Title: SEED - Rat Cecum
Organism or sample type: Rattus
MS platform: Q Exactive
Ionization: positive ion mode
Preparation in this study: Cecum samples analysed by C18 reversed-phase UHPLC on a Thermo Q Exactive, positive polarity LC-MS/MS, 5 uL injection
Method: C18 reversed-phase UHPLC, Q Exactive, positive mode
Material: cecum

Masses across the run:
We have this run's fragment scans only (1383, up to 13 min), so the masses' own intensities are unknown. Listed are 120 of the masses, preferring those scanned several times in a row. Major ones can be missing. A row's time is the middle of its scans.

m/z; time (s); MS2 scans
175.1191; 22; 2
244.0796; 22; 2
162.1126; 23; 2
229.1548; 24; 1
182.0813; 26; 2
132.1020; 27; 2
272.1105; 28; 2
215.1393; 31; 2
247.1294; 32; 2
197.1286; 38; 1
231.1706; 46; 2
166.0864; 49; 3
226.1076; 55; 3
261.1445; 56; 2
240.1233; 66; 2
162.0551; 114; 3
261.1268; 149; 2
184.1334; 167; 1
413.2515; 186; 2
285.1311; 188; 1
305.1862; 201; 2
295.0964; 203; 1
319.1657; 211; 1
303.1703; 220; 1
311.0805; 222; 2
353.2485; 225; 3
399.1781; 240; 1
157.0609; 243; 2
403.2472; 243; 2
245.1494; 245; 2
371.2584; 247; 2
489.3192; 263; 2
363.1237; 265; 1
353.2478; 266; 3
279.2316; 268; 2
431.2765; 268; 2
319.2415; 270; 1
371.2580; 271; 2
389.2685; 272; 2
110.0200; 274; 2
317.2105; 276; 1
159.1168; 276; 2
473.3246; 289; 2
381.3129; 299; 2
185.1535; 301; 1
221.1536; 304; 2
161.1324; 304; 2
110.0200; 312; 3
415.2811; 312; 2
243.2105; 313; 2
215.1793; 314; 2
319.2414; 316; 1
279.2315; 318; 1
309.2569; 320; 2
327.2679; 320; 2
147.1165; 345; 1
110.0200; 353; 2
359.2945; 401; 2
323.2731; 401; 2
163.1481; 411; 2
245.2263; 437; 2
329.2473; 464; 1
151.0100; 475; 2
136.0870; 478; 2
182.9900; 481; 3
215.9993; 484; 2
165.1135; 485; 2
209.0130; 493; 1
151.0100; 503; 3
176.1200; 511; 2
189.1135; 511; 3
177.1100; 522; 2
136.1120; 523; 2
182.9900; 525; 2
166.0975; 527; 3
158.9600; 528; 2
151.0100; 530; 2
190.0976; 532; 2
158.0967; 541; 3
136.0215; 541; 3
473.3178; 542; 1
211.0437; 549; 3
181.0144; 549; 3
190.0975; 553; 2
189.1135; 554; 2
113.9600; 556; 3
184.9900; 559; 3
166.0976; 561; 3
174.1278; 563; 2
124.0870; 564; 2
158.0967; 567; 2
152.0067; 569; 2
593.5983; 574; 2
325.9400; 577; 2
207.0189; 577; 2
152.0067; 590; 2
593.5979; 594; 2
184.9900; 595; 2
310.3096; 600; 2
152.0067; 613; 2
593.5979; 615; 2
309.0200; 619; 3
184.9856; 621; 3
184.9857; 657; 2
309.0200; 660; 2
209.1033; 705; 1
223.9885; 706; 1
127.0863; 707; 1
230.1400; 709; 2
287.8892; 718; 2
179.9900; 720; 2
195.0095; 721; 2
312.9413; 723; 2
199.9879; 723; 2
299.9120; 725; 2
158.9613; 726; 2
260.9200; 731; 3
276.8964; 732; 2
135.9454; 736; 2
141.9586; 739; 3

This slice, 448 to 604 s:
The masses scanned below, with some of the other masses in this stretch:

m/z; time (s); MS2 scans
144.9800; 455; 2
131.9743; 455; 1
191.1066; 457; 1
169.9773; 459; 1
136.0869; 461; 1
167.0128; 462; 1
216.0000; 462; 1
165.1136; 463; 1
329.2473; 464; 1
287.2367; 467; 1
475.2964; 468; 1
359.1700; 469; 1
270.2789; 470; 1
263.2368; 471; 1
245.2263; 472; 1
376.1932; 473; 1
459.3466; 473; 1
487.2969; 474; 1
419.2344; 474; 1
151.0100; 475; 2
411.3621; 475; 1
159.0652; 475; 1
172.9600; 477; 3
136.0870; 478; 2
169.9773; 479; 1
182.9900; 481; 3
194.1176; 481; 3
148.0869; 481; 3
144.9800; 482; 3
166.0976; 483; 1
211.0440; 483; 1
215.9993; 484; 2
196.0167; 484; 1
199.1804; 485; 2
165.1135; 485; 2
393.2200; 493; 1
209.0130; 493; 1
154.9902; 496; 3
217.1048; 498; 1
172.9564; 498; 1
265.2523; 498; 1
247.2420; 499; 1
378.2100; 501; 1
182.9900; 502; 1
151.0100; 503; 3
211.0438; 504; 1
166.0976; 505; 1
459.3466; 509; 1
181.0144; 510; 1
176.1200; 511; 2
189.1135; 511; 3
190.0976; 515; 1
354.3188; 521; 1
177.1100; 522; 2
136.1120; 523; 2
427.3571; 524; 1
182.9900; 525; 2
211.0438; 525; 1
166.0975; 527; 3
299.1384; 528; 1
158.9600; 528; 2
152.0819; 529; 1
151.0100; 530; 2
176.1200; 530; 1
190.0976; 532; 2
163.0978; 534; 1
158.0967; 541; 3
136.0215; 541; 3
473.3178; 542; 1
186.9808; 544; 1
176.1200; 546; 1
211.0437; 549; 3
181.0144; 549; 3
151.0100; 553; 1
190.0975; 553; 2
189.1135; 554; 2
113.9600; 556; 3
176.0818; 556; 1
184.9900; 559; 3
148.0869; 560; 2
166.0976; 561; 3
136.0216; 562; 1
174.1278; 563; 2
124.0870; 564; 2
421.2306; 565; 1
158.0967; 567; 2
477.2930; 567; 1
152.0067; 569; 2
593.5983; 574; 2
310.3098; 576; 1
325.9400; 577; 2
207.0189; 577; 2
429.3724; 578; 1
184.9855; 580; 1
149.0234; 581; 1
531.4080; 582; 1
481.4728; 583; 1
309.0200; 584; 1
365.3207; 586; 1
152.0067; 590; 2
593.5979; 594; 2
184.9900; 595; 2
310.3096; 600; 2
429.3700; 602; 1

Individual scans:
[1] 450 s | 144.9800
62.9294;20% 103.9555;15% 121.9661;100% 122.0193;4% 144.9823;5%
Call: Likely inorganic or metal-containing ion. This scan alone may not settle the call.

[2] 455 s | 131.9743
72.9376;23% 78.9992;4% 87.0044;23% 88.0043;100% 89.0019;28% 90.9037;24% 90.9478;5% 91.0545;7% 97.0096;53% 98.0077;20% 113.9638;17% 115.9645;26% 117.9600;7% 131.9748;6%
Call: Neutral losses: H2O to 113.9638.

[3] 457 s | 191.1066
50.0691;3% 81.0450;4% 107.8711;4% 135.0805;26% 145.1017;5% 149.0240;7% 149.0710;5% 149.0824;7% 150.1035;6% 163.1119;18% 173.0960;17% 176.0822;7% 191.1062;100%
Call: Likely formula C12H14O2 ([M+H]+, ion C12H15O2+).
Assigned peaks: 191.1062 precursor; 176.0822 C11H12O2+•; 173.0960 C12H13O+ loss of H2O; 163.1119 C11H15O+ loss of CO; 150.1035 C10H14O+•; 145.1017 C11H13+ loss of CH2O2; 135.0805 C9H11O+ loss of C3H4O

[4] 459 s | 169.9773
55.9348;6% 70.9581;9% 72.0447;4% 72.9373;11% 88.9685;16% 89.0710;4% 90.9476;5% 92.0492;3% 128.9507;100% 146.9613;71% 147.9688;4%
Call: Likely inorganic or metal-containing ion.

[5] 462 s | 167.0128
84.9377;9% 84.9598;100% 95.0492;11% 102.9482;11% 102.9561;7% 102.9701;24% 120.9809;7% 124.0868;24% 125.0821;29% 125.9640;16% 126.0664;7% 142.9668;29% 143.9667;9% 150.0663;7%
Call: Likely inorganic or metal-containing ion.

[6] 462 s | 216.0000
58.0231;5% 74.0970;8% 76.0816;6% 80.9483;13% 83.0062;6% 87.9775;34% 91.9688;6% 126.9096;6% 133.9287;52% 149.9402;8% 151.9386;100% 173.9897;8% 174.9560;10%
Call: Likely inorganic or metal-containing ion.

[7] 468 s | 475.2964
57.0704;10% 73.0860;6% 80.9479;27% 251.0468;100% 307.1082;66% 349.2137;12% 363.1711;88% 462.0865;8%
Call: [M+H]+ of C28H43O4P; best candidate, uncertain: bis(2,4-ditert-butylphenyl) hydrogen phosphate, CC(C)(C)c1ccc(OP(=O)(O)Oc2ccc(C(C)(C)C)cc2C(C)(C)C)c(C(C)(C)C)c1. Likely class: Organic phosphoric acids and derivatives.
Assigned peaks: 363.1711 C20H28O4P+; 307.1082 C16H20O4P+; 251.0468 C12H12O4P+; 57.0704 C4H9+
Ranked candidates for C28H43O4P [M+H]+: bis(2,4-ditert-butylphenyl) hydrogen phosphate, CC(C)(C)c1ccc(OP(=O)(O)Oc2ccc(C(C)(C)C)cc2C(C)(C)C)c(C(C)(C)C)c1, p=56%; something else, p=44%

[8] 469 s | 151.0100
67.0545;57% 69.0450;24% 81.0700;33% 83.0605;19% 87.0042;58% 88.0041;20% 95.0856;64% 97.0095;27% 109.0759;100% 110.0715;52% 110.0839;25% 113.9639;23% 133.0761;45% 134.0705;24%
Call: Unassigned.

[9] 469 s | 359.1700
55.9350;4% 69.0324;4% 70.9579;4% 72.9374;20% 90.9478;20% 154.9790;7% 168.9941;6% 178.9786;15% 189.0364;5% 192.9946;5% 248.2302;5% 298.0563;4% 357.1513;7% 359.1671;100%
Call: Probably not a sample metabolite as such: iron adduct ion, FeC17H35O2S+.

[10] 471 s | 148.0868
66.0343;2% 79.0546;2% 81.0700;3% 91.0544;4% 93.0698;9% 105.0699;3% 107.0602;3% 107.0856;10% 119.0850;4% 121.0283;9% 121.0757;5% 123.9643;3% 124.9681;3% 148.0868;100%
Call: Ion formula C8H10N3+; adduct and structure open.

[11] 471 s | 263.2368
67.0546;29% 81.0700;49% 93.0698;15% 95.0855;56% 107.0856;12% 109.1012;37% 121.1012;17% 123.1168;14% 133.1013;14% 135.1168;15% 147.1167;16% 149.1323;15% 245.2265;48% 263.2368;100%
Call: Ion formula C18H31O+; adduct and structure open. Likely class: Fatty Acyls.
Assigned peaks: 263.2368 precursor; 245.2265 C18H29+ loss of H2O; 149.1323 C11H17+; 147.1167 C11H15+; 135.1168 C10H15+; 133.1013 C10H13+; 123.1168 C9H15+; 121.1012 C9H13+; 109.1012 C8H13+; 107.0856 C8H11+; 95.0855 C7H11+; 93.0698 C7H9+; 81.0700 C6H9+; 67.0546 C5H7+

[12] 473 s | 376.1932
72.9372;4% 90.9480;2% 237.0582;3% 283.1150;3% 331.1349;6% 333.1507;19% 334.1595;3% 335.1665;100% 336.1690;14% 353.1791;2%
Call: Formula candidates: C21H30NO3S+, score 0.64. Top candidate: [M+H]+ of C21H29NO3S. If C21H30NO3S+: fragment formulas: 335.1665 C19H27O3S+, 333.1507 C19H25O3S+, 331.1349 C19H23O3S+.

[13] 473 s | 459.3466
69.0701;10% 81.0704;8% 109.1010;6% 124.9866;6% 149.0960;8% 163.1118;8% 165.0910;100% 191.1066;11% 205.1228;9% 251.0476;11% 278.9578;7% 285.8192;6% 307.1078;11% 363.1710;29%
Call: Likely formula C29H46O4 ([M+H]+, ion C29H47O4+).
Assigned peaks: 205.1228 C13H17O2+; 191.1066 C12H15O2+; 165.0910 C10H13O2+; 163.1118 C11H15O+; 149.0960 C10H13O+; 109.1010 C8H13+; 81.0704 C6H9+; 69.0701 C5H9+
Ranked candidates for C29H46O4 [M+H]+: Cc1c(C)c2c(c(C)c1OCCCCC(=O)O)CCC(C)(C=CCC(C)CCCC(C)C)O2, p=10%; something else, p=90%

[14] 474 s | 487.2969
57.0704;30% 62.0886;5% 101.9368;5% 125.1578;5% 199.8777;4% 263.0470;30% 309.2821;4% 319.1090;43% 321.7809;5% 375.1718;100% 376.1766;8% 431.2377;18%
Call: [M+H]+ of C29H43O4P; best candidate, uncertain: CC(C)(C)c1cc2c(c(C(C)(C)C)c1)OP(=O)(O)Oc1c(cc(C(C)(C)C)cc1C(C)(C)C)C2. Likely class: Organic phosphoric acids and derivatives.
Assigned peaks: 375.1718 C21H28O4P+; 319.1090 C17H20O4P+; 263.0470 C13H12O4P+; 57.0704 C4H9+
Ranked candidates for C29H43O4P [M+H]+: CC(C)(C)c1cc2c(c(C(C)(C)C)c1)OP(=O)(O)Oc1c(cc(C(C)(C)C)cc1C(C)(C)C)C2, p=52%; CC(C)(C)c1ccc2c(C(C)(C)C)c1Cc1c(C(C)(C)C)ccc(c1C(C)(C)C)OP(=O)(O)O2, p=4%; COP1(=O)Oc2c(cc(C(C)(C)C)cc2C(C)(C)C)-c2cc(C(C)(C)C)cc(C(C)(C)C)c2O1, p=4%; CC(C)(C)c1cc2c(c(C(C)(C)C)c1)Cc1c(cc(C(C)(C)C)cc1C(C)(C)C)OP(=O)(O)O2, p=4%; something else, p=36%

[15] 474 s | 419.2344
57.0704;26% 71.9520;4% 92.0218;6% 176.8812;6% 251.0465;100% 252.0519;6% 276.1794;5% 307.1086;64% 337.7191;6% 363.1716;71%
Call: Tentatively CC(C)(C)c1ccc(OP(=O)(O)Oc2ccccc2C(C)(C)C)c(C(C)(C)C)c1 or a related isomer (C24H35O4P, [M+H]+). Likely class: Organic phosphoric acids and derivatives.
Assigned peaks: 363.1716 C20H28O4P+ loss of C4H8; 307.1086 C16H20O4P+; 251.0465 C12H12O4P+; 57.0704 C4H9+
Ranked candidates for C24H35O4P [M+H]+: CC(C)(C)c1ccc(OP(=O)(O)Oc2ccccc2C(C)(C)C)c(C(C)(C)C)c1, p=22%; CC(C)(C)c1ccc(OP(=O)(O)Oc2ccc(C(C)(C)C)cc2C(C)(C)C)cc1 (in silico), p=5%; something else, p=73%

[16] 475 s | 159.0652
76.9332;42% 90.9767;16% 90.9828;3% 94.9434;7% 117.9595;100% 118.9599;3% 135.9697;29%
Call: Likely inorganic or metal-containing ion.

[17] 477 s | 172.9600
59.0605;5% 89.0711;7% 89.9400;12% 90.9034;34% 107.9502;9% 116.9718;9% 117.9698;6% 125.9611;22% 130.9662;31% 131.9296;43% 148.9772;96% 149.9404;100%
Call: Likely inorganic or metal-containing ion.

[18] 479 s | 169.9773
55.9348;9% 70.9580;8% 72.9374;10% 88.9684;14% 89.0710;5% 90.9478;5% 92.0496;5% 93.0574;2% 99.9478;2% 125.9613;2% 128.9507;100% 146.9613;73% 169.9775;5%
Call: Likely inorganic or metal-containing ion.

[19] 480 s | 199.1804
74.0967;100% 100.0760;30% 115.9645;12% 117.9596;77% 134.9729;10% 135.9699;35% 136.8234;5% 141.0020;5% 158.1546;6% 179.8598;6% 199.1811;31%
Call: Likely formula C11H22N2O ([M+H]+, ion C11H23N2O+). Likely class: Organic carbonic acids and derivatives.
Assigned peaks: 199.1811 precursor; 158.1546 C9H20NO+ loss of C2H3N; 100.0760 C5H10NO+ loss of C6H13N; 74.0967 C4H12N+
Ranked candidates for C11H22N2O [M+H]+: 3-cyclohexyl-1,1-diethylurea, CCN(CC)C(=O)NC1CCCCC1, p=49%; something else, p=51%

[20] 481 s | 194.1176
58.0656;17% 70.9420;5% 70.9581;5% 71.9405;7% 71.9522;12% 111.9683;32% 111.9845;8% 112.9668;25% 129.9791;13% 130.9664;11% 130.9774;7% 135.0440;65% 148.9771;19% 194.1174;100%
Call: Likely formula C11H16NO2 ([M]+, ion C11H16NO2+).

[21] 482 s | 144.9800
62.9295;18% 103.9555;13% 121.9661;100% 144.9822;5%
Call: Likely inorganic or metal-containing ion. This scan alone may not settle the call.

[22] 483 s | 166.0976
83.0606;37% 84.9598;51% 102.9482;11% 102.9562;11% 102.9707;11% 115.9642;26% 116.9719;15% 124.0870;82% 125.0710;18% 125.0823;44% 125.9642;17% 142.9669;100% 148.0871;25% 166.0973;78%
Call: Likely formula C8H11N3O ([M+H]+, ion C8H12N3O+).

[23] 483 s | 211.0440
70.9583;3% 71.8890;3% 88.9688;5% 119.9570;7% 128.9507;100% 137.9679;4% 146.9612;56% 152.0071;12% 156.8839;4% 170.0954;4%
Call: Likely inorganic or metal-containing ion.

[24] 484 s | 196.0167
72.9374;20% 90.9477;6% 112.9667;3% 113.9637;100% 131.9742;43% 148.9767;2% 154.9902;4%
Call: Likely inorganic or metal-containing ion.

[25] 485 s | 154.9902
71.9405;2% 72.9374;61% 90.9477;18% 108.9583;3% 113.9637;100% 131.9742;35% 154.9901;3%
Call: Likely inorganic or metal-containing ion.

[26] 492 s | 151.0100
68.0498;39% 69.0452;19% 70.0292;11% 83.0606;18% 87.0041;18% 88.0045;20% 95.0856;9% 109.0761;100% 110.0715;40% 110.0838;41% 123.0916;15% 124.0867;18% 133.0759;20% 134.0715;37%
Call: By mass alone: 70.0292 C3H4NO+.

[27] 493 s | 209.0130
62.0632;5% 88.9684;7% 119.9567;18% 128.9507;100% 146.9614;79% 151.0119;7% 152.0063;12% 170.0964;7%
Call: Likely inorganic or metal-containing ion.

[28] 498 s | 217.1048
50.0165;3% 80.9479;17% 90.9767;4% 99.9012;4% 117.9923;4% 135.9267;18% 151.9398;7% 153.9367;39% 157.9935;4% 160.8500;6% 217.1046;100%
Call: Likely inorganic or metal-containing ion.

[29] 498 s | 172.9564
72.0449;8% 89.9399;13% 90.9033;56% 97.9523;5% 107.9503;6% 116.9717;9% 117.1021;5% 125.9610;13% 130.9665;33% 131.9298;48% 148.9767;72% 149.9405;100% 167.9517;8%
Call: Likely inorganic or metal-containing ion.

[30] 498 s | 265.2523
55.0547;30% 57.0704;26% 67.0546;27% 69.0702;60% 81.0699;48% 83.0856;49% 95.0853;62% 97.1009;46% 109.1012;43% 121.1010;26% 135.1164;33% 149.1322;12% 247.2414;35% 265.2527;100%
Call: FA 18:1, C18H34O2, [M+H-H2O]+ (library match). Belongs to fatty acid.
Assigned peaks: 265.2527 precursor; 247.2414 C18H31+ loss of H2O; 149.1322 C11H17+; 135.1164 C10H15+; 121.1010 C9H13+; 109.1012 C8H13+; 97.1009 C7H13+; 95.0853 C7H11+; 83.0856 C6H11+; 81.0699 C6H9+; 69.0702 C5H9+; 67.0546 C5H7+; 57.0704 C4H9+; 55.0547 C4H7+

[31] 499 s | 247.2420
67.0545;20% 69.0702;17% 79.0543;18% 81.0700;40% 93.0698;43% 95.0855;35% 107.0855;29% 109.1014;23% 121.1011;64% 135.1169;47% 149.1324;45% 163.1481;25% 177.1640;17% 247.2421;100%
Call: Appears at about the same time as scan 30, and the two masses fit one molecule, C18H34O2, as [M+H-H2O]+ there and [M+H-2H2O]+ here. So this ion is probably C18H31+.
Assigned peaks: 247.2421 precursor; 177.1640 C13H21+ loss of C5H10; 163.1481 C12H19+ loss of C6H12; 149.1324 C11H17+ loss of C7H14; 135.1169 C10H15+; 121.1011 C9H13+; 109.1014 C8H13+; 107.0855 C8H11+; 95.0855 C7H11+; 93.0698 C7H9+; 81.0700 C6H9+; 79.0543 C6H7+; 69.0702 C5H9+; 67.0545 C5H7+

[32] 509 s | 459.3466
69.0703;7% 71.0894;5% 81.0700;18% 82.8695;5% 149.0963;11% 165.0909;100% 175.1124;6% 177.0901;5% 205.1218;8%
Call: Ion formula C29H47O4+; adduct and structure open. Likely class: Prenol lipids.
Assigned peaks: 205.1218 C13H17O2+; 177.0901 C11H13O2+; 175.1124 C12H15O+; 165.0909 C10H13O2+; 149.0963 C10H13O+; 81.0700 C6H9+; 69.0703 C5H9+

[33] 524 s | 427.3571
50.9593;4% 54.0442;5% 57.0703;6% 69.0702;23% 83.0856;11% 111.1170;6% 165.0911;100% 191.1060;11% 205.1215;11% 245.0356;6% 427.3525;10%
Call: Ion formula C29H47O2+; adduct and structure open. Likely class: Prenol lipids.
Assigned peaks: 427.3525 precursor; 205.1215 C13H17O2+; 191.1060 C12H15O2+; 165.0911 C10H13O2+; 111.1170 C8H15+; 83.0856 C6H11+; 69.0702 C5H9+; 57.0703 C4H9+

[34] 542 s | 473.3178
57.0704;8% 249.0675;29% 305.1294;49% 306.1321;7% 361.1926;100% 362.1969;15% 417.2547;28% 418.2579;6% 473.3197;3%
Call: Likely formula C29H45O3P ([M+H]+, ion C29H46O3P+). Likely class: Benzene and substituted derivatives.
Assigned peaks: 473.3197 precursor; 417.2547 C25H38O3P+ loss of C4H8; 361.1926 C21H30O3P+; 305.1294 C17H22O3P+; 249.0675 C13H14O3P+; 57.0704 C4H9+
Ranked candidates for C29H45O3P [M+H]+: CC(C)(C)c1ccc(OP(C)(=O)Oc2ccc(C(C)(C)C)cc2C(C)(C)C)c(C(C)(C)C)c1, p=25%; bis(2,4-ditert-butylphenyl) methyl phosphite, COP(Oc1ccc(C(C)(C)C)cc1C(C)(C)C)Oc1ccc(C(C)(C)C)cc1C(C)(C)C, p=14%; Cc1cc(C(C)(C)C)c(OP(O)Oc2ccc(C(C)(C)C)cc2C(C)(C)C)c(C(C)(C)C)c1, p=11%; something else, p=50%

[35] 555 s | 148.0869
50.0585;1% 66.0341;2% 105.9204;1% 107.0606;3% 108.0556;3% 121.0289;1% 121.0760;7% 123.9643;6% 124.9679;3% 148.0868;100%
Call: Ion formula C8H10N3+; adduct and structure open.
Assigned peaks: 148.0868 precursor; 121.0760 C7H9N2+ loss of HCN; 108.0556 C5H6N3+ loss of C3H4; 107.0606 C6H7N2+ loss of C2H3N; 66.0341 C4H4N+ loss of C4H6N2

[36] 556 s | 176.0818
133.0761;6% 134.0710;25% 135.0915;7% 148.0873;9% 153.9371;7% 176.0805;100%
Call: Ion formula C9H10N3O+; adduct and structure open.
Assigned peaks: 176.0805 precursor; 148.0873 C8H10N3+ loss of CO; 134.0710 C7H8N3+ loss of C2H2O; 133.0761 C8H9N2+ loss of HNCO

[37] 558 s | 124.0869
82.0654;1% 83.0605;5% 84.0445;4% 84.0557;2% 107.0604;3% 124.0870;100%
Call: Ion formula C6H10N3+; adduct and structure open. Likely class: Diazines.
Assigned peaks: 124.0870 precursor; 107.0604 C6H7N2+ loss of NH3; 84.0557 C3H6N3+ loss of C3H4; 83.0605 C4H7N2+ loss of C2H3N; 82.0654 C5H8N+ loss of CH2N2

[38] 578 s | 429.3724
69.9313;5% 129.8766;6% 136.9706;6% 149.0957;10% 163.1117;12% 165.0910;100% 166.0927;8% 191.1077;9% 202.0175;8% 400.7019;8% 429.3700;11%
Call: Ion formula C29H49O2+; adduct and structure open.
Assigned peaks: 429.3700 precursor; 191.1077 C12H15O2+; 165.0910 C10H13O2+; 163.1117 C11H15O+; 149.0957 C10H13O+

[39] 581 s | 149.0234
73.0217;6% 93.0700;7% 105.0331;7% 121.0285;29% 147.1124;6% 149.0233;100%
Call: Ion formula C8H5O3+; adduct and structure open.
Assigned peaks: 149.0233 precursor; 121.0285 C7H5O2+ loss of CO; 105.0331 C7H5O+ loss of CO2

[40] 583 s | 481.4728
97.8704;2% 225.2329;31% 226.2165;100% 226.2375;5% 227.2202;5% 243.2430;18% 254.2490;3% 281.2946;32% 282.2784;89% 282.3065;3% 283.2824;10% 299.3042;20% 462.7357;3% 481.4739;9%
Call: Likely formula C30H60N2O2 ([M+H]+, ion C30H61N2O2+).
Assigned peaks: 481.4739 precursor; 282.2784 C18H36NO+; 281.2946 C18H37N2+; 243.2430 C14H31N2O+; 226.2165 C14H28NO+; 225.2329 C14H29N2+
Ranked candidates for C30H60N2O2 [M+H]+: CCCCCCCCCCCCCCCC(=O)NCCNC(=O)CCCCCCCCCCC (in silico), p=18%; something else, p=82%

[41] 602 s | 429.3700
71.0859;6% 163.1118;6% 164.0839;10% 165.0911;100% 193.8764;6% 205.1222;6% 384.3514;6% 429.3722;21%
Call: Ion formula C29H49O2+; adduct and structure open. Likely class: Prenol lipids.
Assigned peaks: 429.3722 precursor; 205.1222 C13H17O2+; 165.0911 C10H13O2+; 163.1118 C11H15O+; 71.0859 C5H11+
Ranked candidates for C29H48O2 [M+H]+: Cc1c(C)c2c(c(C)c1O)CCC(C)(C=CCC(C)CCCC(C)CCCC(C)C)O2, p=26%; something else, p=74%

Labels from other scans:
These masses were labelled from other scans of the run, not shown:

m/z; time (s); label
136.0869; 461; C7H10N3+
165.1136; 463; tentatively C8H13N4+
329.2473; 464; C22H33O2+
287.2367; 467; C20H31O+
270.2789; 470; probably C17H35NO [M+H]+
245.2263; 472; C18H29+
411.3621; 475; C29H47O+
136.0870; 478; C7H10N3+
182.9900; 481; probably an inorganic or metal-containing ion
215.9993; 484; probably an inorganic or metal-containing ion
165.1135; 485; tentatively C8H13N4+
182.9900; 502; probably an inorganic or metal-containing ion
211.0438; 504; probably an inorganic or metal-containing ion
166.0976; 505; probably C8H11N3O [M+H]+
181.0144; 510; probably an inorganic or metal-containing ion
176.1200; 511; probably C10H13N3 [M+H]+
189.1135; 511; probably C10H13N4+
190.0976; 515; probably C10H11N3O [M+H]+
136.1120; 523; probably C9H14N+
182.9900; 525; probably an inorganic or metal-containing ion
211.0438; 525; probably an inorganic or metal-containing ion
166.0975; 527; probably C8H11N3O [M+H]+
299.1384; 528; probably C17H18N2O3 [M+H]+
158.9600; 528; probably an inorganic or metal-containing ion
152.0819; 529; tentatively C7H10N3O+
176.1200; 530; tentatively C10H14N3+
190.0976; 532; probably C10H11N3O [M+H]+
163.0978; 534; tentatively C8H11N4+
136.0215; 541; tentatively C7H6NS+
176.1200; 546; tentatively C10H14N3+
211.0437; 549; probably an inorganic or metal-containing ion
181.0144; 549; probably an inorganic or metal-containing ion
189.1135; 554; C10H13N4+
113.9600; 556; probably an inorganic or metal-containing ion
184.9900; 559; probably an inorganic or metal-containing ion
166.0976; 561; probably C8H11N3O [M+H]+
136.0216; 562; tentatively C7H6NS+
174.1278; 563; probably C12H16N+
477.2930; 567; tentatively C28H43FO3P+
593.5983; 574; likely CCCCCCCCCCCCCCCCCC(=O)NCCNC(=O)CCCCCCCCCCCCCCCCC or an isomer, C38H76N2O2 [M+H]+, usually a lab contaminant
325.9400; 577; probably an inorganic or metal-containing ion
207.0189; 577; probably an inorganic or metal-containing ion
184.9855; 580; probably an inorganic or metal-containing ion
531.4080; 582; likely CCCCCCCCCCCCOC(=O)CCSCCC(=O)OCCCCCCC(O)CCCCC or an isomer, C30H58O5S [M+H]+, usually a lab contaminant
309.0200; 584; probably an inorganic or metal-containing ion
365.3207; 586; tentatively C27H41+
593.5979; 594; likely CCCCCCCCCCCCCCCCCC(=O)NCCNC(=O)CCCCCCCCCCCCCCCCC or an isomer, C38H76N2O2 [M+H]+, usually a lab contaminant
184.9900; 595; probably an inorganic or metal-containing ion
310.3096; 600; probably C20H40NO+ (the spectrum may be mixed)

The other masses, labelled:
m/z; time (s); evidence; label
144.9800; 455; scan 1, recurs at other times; probably an inorganic or metal-containing ion (perhaps background, or a peak's tail)
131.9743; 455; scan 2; unknown
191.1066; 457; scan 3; probably C12H14O2 [M+H]+
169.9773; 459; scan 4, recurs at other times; probably an inorganic or metal-containing ion (perhaps background, or a peak's tail)
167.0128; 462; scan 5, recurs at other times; probably an inorganic or metal-containing ion (perhaps background, or a peak's tail)
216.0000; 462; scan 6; probably an inorganic or metal-containing ion
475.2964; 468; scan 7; tentatively bis(2,4-ditert-butylphenyl) hydrogen phosphate, C28H43O4P [M+H]+, usually a lab contaminant
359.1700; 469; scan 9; probably an iron adduct ion
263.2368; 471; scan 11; C18H31O+
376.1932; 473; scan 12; unknown
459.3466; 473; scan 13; probably C29H46O4 [M+H]+
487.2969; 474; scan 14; tentatively CC(C)(C)c1cc2c(c(C(C)(C)C)c1)OP(=O)(O)Oc1c(cc(C(C)(C)C)cc1C(C)(C)C)C2, C29H43O4P [M+H]+, usually a lab contaminant
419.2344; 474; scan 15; tentatively CC(C)(C)c1ccc(OP(=O)(O)Oc2ccccc2C(C)(C)C)c(C(C)(C)C)c1 or an isomer, C24H35O4P [M+H]+, usually a lab contaminant
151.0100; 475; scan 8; unknown
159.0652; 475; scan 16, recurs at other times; probably an inorganic or metal-containing ion (perhaps background, or a peak's tail)
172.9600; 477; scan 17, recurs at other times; probably an inorganic or metal-containing ion (perhaps background, or a peak's tail)
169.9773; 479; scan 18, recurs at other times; probably an inorganic or metal-containing ion (perhaps background, or a peak's tail)
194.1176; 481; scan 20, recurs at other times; probably C11H16NO2 [M]+ (perhaps background, or a peak's tail)
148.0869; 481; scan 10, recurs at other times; probably C8H10N3+ (perhaps background, or a peak's tail)
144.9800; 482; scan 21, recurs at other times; probably an inorganic or metal-containing ion (perhaps background, or a peak's tail)
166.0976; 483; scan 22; probably C8H11N3O [M+H]+
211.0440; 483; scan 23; probably an inorganic or metal-containing ion
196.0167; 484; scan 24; probably an inorganic or metal-containing ion
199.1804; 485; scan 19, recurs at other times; probably C11H22N2O [M+H]+ (perhaps background, or a peak's tail)
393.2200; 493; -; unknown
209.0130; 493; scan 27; probably an inorganic or metal-containing ion
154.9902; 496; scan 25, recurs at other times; probably an inorganic or metal-containing ion (perhaps background, or a peak's tail)
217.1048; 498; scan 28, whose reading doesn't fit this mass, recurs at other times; unknown (perhaps background, or a peak's tail)
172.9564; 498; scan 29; probably an inorganic or metal-containing ion
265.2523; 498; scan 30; putatively FA 18:1, C18H34O2 [M+H-H2O]+
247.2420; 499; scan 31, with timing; probably [M+H-2H2O]+ of the molecule that gives 265.2523 (putatively FA 18:1)
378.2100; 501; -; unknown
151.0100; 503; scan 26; unknown
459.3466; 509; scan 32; C29H47O4+
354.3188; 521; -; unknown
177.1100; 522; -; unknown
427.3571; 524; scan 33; C29H47O2+
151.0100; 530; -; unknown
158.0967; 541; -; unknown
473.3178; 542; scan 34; probably C29H45O3P [M+H]+
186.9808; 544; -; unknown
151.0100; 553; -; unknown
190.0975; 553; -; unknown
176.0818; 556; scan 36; C9H10N3O+
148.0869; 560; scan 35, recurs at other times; C8H10N3+ (perhaps background, or a peak's tail)
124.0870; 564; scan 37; C6H10N3+
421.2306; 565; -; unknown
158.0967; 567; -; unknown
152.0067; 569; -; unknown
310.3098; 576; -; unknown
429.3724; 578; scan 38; C29H49O2+
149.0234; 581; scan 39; C8H5O3+
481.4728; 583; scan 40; probably C30H60N2O2 [M+H]+
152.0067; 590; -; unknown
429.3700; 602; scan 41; C29H49O2+

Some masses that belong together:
- At 498 s, 2 masses probably come from one molecule, putatively FA 18:1 (C18H34O2): 265.2523 [M+H-H2O]+ and 247.2420 [M+H-2H2O]+.